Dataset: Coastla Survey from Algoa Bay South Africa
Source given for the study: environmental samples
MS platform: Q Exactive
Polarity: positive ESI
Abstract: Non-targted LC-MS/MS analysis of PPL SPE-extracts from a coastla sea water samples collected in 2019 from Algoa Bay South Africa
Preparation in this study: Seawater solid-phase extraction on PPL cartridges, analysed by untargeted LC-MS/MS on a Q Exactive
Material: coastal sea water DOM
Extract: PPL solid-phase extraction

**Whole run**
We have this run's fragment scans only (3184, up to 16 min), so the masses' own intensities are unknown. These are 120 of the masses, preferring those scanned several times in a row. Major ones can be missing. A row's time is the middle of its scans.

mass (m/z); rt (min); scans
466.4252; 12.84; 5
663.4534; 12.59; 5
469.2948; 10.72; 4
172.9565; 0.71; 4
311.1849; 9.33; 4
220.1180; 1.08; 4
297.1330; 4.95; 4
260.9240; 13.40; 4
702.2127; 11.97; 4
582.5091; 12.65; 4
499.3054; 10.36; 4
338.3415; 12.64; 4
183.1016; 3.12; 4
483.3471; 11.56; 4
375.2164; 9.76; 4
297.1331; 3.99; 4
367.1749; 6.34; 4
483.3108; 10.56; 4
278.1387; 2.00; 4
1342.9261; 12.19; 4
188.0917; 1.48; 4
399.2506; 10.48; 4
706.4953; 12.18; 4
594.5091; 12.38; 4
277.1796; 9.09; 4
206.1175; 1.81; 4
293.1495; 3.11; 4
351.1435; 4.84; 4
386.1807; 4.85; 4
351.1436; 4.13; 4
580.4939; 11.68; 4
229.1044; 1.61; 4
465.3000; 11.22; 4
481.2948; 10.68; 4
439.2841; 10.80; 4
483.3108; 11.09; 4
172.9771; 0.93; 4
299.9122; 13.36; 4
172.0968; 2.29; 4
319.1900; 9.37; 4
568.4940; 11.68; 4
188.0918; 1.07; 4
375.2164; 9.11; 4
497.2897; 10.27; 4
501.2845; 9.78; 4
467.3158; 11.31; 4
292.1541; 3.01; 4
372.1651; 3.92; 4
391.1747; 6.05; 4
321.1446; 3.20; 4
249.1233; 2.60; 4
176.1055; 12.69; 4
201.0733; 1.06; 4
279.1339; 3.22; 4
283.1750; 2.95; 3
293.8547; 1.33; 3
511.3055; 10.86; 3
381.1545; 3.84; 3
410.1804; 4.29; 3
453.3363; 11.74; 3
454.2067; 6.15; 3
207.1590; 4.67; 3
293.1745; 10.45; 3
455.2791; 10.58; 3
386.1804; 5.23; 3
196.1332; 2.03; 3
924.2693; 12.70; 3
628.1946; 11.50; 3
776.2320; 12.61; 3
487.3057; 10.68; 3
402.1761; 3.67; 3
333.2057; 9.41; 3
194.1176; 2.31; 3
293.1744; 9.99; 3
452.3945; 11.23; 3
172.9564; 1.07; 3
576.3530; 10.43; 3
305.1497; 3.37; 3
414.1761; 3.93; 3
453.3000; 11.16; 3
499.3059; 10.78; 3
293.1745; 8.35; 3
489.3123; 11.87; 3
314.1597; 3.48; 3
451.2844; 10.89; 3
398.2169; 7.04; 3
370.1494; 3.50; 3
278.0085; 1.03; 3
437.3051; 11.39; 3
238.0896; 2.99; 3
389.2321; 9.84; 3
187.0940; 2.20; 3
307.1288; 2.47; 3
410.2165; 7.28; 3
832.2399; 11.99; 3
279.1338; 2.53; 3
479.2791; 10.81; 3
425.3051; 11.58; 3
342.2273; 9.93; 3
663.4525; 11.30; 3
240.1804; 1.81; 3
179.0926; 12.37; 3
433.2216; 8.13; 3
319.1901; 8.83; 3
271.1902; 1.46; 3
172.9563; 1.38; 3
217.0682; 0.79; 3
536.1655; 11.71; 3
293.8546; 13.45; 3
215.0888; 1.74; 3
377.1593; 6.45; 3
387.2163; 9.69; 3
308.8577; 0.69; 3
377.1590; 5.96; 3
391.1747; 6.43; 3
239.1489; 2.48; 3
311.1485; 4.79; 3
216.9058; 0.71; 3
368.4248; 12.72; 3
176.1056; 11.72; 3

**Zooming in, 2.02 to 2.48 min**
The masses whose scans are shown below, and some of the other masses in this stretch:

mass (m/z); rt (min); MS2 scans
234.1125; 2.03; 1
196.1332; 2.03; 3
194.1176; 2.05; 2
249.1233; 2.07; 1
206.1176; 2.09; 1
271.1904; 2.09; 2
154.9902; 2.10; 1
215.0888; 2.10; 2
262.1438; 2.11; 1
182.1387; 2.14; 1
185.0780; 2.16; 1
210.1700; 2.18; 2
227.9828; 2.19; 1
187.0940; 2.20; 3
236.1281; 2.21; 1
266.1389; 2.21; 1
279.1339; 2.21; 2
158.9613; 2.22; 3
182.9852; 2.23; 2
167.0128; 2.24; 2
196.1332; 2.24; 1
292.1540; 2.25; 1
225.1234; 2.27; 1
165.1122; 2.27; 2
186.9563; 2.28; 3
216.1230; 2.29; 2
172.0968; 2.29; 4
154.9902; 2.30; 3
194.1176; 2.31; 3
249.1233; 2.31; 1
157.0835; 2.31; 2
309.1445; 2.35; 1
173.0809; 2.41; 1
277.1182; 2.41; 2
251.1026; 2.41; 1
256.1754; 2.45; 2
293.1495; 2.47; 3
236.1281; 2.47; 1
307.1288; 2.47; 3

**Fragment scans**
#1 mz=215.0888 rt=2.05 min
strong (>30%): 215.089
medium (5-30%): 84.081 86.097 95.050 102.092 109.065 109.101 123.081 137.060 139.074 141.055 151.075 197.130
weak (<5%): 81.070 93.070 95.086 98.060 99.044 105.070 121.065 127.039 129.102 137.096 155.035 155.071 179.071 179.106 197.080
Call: By mass alone: 155.035 C7H7O4+, 141.055 C7H9O3+, 105.070 C8H9+, 98.060 C5H8NO+. No confident formula. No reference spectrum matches.

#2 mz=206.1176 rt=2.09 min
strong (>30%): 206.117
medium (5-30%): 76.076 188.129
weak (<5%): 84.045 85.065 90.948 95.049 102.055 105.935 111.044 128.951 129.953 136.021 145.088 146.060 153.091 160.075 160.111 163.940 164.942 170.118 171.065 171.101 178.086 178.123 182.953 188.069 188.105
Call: Ion formula probably C12H16NO2+. This scan alone may not settle the call.

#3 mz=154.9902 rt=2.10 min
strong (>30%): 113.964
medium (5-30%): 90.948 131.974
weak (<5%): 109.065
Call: Likely iron adduct ion: FeC4H7N2O+. (p = 0.92)

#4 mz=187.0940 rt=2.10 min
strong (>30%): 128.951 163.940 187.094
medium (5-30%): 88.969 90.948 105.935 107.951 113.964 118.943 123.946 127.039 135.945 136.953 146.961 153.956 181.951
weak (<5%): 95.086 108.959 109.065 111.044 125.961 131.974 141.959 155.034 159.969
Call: The ion is C7H16NaO4+. Another ion of the same compound would help confirm this. Some main peaks are unassigned, so the spectrum may be mixed.

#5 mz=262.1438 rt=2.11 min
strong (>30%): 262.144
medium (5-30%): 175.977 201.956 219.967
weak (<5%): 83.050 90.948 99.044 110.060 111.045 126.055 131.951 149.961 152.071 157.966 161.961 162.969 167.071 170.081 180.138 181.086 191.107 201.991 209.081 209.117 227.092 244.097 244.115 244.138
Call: The ion is C15H20NO3+. This scan alone may not settle the call.

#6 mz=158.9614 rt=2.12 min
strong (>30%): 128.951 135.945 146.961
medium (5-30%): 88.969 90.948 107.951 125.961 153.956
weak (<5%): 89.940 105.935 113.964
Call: Reads as salt cluster ion. (p = 0.80)

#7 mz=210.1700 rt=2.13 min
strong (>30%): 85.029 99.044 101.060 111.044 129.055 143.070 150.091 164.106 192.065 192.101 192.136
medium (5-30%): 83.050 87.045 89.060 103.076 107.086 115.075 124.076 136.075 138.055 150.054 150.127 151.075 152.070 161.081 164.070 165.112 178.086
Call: The ion is C9H24NO4+. This scan alone may not settle the call.

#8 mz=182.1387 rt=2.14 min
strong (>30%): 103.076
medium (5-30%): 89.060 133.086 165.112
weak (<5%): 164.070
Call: [M+NH4]+ of C7H16O4, probably Triethylene glycol monomethyl ether, COCCOCCOCCO. (p = 0.80). Likely class: Organooxygen compounds.
Ranked candidates for C7H16O4 [M+NH4]+: Triethylene glycol monomethyl ether, COCCOCCOCCO: 0.80; none of these: 0.20
Assigned peaks: 165.112 C7H17O4+ (NH3 lost); 103.076 C5H11O2+ (*CCOCCOC); 89.060 C4H9O2+

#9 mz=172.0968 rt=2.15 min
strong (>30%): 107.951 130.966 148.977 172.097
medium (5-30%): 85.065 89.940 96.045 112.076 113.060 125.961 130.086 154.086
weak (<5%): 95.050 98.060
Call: Ion formula probably C8H14NO3+. Some main peaks are unassigned, so the spectrum may be mixed.

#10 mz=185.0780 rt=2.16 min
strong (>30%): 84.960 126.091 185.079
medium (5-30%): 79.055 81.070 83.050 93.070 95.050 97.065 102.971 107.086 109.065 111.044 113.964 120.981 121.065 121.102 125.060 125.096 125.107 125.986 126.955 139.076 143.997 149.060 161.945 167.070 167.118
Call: By mass alone: 111.044 C6H7O2+. No confident formula. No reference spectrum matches.

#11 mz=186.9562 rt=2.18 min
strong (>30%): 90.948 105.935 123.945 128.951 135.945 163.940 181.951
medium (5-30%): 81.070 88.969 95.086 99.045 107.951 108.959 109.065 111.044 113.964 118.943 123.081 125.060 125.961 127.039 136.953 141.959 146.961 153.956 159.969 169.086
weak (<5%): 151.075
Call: Reads as inorganic or metal-containing ion. (p = 0.80)

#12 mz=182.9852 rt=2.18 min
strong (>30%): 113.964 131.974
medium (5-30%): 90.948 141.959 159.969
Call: Reads as inorganic or metal-containing ion. (p = 0.80)

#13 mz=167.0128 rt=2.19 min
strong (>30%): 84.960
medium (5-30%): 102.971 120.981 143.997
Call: Reads as inorganic or metal-containing ion. (p = 0.80)

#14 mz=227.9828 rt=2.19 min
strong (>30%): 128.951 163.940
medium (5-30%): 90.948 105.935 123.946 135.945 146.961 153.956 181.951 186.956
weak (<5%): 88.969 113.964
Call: Reads as inorganic or metal-containing ion. (p = 0.80)

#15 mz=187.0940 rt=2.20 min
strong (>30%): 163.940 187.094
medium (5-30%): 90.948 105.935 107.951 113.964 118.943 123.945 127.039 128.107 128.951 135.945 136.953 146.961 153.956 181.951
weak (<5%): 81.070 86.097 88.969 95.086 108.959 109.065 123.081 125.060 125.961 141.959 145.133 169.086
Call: Elutes with scan 8, and together they fit one molecule, C7H16O4, as [M+NH4]+ there and [M+Na]+ here. That would make the ion C7H16NaO4+.

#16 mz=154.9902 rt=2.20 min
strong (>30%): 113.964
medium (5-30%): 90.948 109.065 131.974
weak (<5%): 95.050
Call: Likely iron adduct ion: FeC4H7N2O+. (p = 0.92)

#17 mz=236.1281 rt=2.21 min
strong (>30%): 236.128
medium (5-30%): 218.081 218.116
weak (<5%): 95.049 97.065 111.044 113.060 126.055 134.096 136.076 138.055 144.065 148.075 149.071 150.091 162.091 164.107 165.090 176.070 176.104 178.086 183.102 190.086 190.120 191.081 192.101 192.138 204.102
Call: Ion formula probably C13H18NO3+. (p = 0.74).
Assigned peaks: 236.128 C13H18NO3+ (precursor); 204.102 C12H14NO2+ (CH4O lost); 192.138 C12H18NO+ (CO2 lost); 190.086 C11H12NO2+ (C2H6O lost); 183.102 C10H15O3+ (C3H3N lost); 178.086 C10H12NO2+ (C3H6O lost); 164.107 C10H14NO+ (C3H4O2 lost); 162.091 C10H12NO+ (C3H6O2 lost); 150.091 C9H12NO+ (C4H6O2 lost); 148.075 C9H10NO+ (C4H8O2 lost); 144.065 C6H10NO3+ (C7H8 lost); 138.055 C7H8NO2+ (C6H10O lost); 136.076 C8H10NO+; 134.096 C9H12N+; 126.055 C6H8NO2+; 113.060 C6H9O2+; 111.044 C6H7O2+; 97.065 C6H9O+; 95.049 C6H7O+

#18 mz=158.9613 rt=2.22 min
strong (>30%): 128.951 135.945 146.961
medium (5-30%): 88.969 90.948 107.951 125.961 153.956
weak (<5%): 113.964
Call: Reads as salt cluster ion. (p = 0.80)

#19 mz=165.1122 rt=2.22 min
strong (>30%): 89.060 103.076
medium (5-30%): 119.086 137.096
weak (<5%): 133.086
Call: Tentatively Triethylene glycol monomethyl ether, COCCOCCOCCO or a related isomer (C7H16O4, [M+H]+). (p = 0.51).
Ranked candidates for C7H16O4 [M+H]+: Triethylene glycol monomethyl ether, COCCOCCOCCO: 0.10; none of these: 0.90
Assigned peaks: 103.076 C5H11O2+ (C2H6O2 lost); 89.060 C4H9O2+ (C3H8O2 lost)

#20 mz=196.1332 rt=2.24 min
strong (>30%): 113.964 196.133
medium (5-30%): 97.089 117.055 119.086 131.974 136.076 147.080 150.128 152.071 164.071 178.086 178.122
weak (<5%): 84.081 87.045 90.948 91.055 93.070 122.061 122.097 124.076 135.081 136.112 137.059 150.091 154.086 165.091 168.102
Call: Ion formula probably C11H18NO2+.

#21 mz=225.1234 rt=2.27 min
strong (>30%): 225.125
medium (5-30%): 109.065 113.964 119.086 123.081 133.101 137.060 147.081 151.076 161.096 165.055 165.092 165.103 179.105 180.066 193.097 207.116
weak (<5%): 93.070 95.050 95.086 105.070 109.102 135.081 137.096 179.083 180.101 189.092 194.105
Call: C11H17N2O3+; most likely C11H16N2O3 as [M+H]+. No structure assigned. (p = 0.74).
Assigned peaks: 225.125 C11H17N2O3+ (precursor); 194.105 C10H14N2O2+•; 193.097 C10H13N2O2+ (CH4O lost); 180.066 C9H10NO3+ (C2H7N lost); 165.103 C9H13N2O+ (C2H4O2 lost); 165.092 C10H13O2+ (CH4N2O lost); 165.055 C9H9O3+ (C2H8N2 lost); 151.076 C9H11O2+ (C2H6N2O lost); 147.081 C10H11O+ (CH6N2O2 lost); 137.096 C9H13O+ (C2H4N2O2 lost); 137.060 C8H9O2+ (C3H8N2O lost); 119.086 C9H11+; 109.102 C8H13+; 109.065 C7H9O+; 105.070 C8H9+; 95.086 C7H11+; 95.050 C6H7O+; 93.070 C7H9+

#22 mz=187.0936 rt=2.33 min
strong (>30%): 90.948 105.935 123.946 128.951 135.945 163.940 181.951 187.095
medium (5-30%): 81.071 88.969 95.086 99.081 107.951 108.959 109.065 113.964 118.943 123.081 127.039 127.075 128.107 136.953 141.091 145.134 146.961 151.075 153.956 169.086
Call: Elutes with scan 8, and together they fit one molecule, C7H16O4, as [M+NH4]+ there and [M+Na]+ here. So this ion is probably C7H16NaO4+.

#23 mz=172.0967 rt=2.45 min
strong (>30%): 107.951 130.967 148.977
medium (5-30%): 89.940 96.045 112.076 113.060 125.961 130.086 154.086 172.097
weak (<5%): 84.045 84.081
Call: The ion is C8H14NO3+. This scan alone may not settle the call. Some main peaks are unassigned, so the spectrum may be mixed.

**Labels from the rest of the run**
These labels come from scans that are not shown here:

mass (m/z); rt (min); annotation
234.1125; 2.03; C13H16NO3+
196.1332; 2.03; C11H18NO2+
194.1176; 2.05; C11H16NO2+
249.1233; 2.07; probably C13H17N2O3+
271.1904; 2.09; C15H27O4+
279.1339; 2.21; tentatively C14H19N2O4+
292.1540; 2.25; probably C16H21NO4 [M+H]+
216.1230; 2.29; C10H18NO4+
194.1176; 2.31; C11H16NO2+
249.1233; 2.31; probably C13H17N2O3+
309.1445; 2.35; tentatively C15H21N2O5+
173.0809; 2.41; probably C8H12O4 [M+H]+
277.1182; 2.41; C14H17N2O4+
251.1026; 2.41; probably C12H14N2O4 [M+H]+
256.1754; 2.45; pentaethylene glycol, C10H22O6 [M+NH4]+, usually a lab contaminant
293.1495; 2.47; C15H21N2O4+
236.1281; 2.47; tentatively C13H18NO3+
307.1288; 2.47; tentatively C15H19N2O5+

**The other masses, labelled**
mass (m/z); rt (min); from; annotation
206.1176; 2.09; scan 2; tentatively C12H16NO2+
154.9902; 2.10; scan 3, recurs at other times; probably an iron adduct ion (perhaps background, or a peak's tail)
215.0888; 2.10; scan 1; unlabelled
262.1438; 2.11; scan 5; probably C15H20NO3+
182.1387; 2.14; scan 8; likely Triethylene glycol monomethyl ether, C7H16O4 [M+NH4]+, usually a lab contaminant
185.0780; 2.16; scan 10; unlabelled
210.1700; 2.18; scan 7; probably C9H24NO4+
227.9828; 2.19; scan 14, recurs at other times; probably an inorganic or metal-containing ion (perhaps background, or a peak's tail)
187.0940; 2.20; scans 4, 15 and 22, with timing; probably [M+Na]+ of the molecule that gives 182.1387 (likely Triethylene glycol monomethyl ether), usually a lab contaminant
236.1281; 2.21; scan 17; tentatively C13H18NO3+
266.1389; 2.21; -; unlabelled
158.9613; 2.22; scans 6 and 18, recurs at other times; probably a salt cluster ion (perhaps background, or a peak's tail)
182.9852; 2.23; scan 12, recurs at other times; probably an inorganic or metal-containing ion (perhaps background, or a peak's tail)
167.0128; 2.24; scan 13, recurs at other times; probably an inorganic or metal-containing ion (perhaps background, or a peak's tail)
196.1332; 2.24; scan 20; tentatively C11H18NO2+
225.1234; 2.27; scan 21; probably C11H16N2O3 [M+H]+
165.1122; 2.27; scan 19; tentatively Triethylene glycol monomethyl ether or an isomer, C7H16O4 [M+H]+, usually a lab contaminant
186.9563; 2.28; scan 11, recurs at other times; probably an inorganic or metal-containing ion (perhaps background, or a peak's tail)
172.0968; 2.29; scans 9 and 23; tentatively C8H14NO3+ (the spectrum may be mixed)
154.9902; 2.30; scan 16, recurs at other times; probably an iron adduct ion (perhaps background, or a peak's tail)
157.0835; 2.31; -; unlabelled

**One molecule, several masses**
- At 2.14 min, 2 masses probably come from one molecule, likely Triethylene glycol monomethyl ether (C7H16O4), usually a lab contaminant: 182.1387 [M+NH4]+ and 187.0940 [M+Na]+.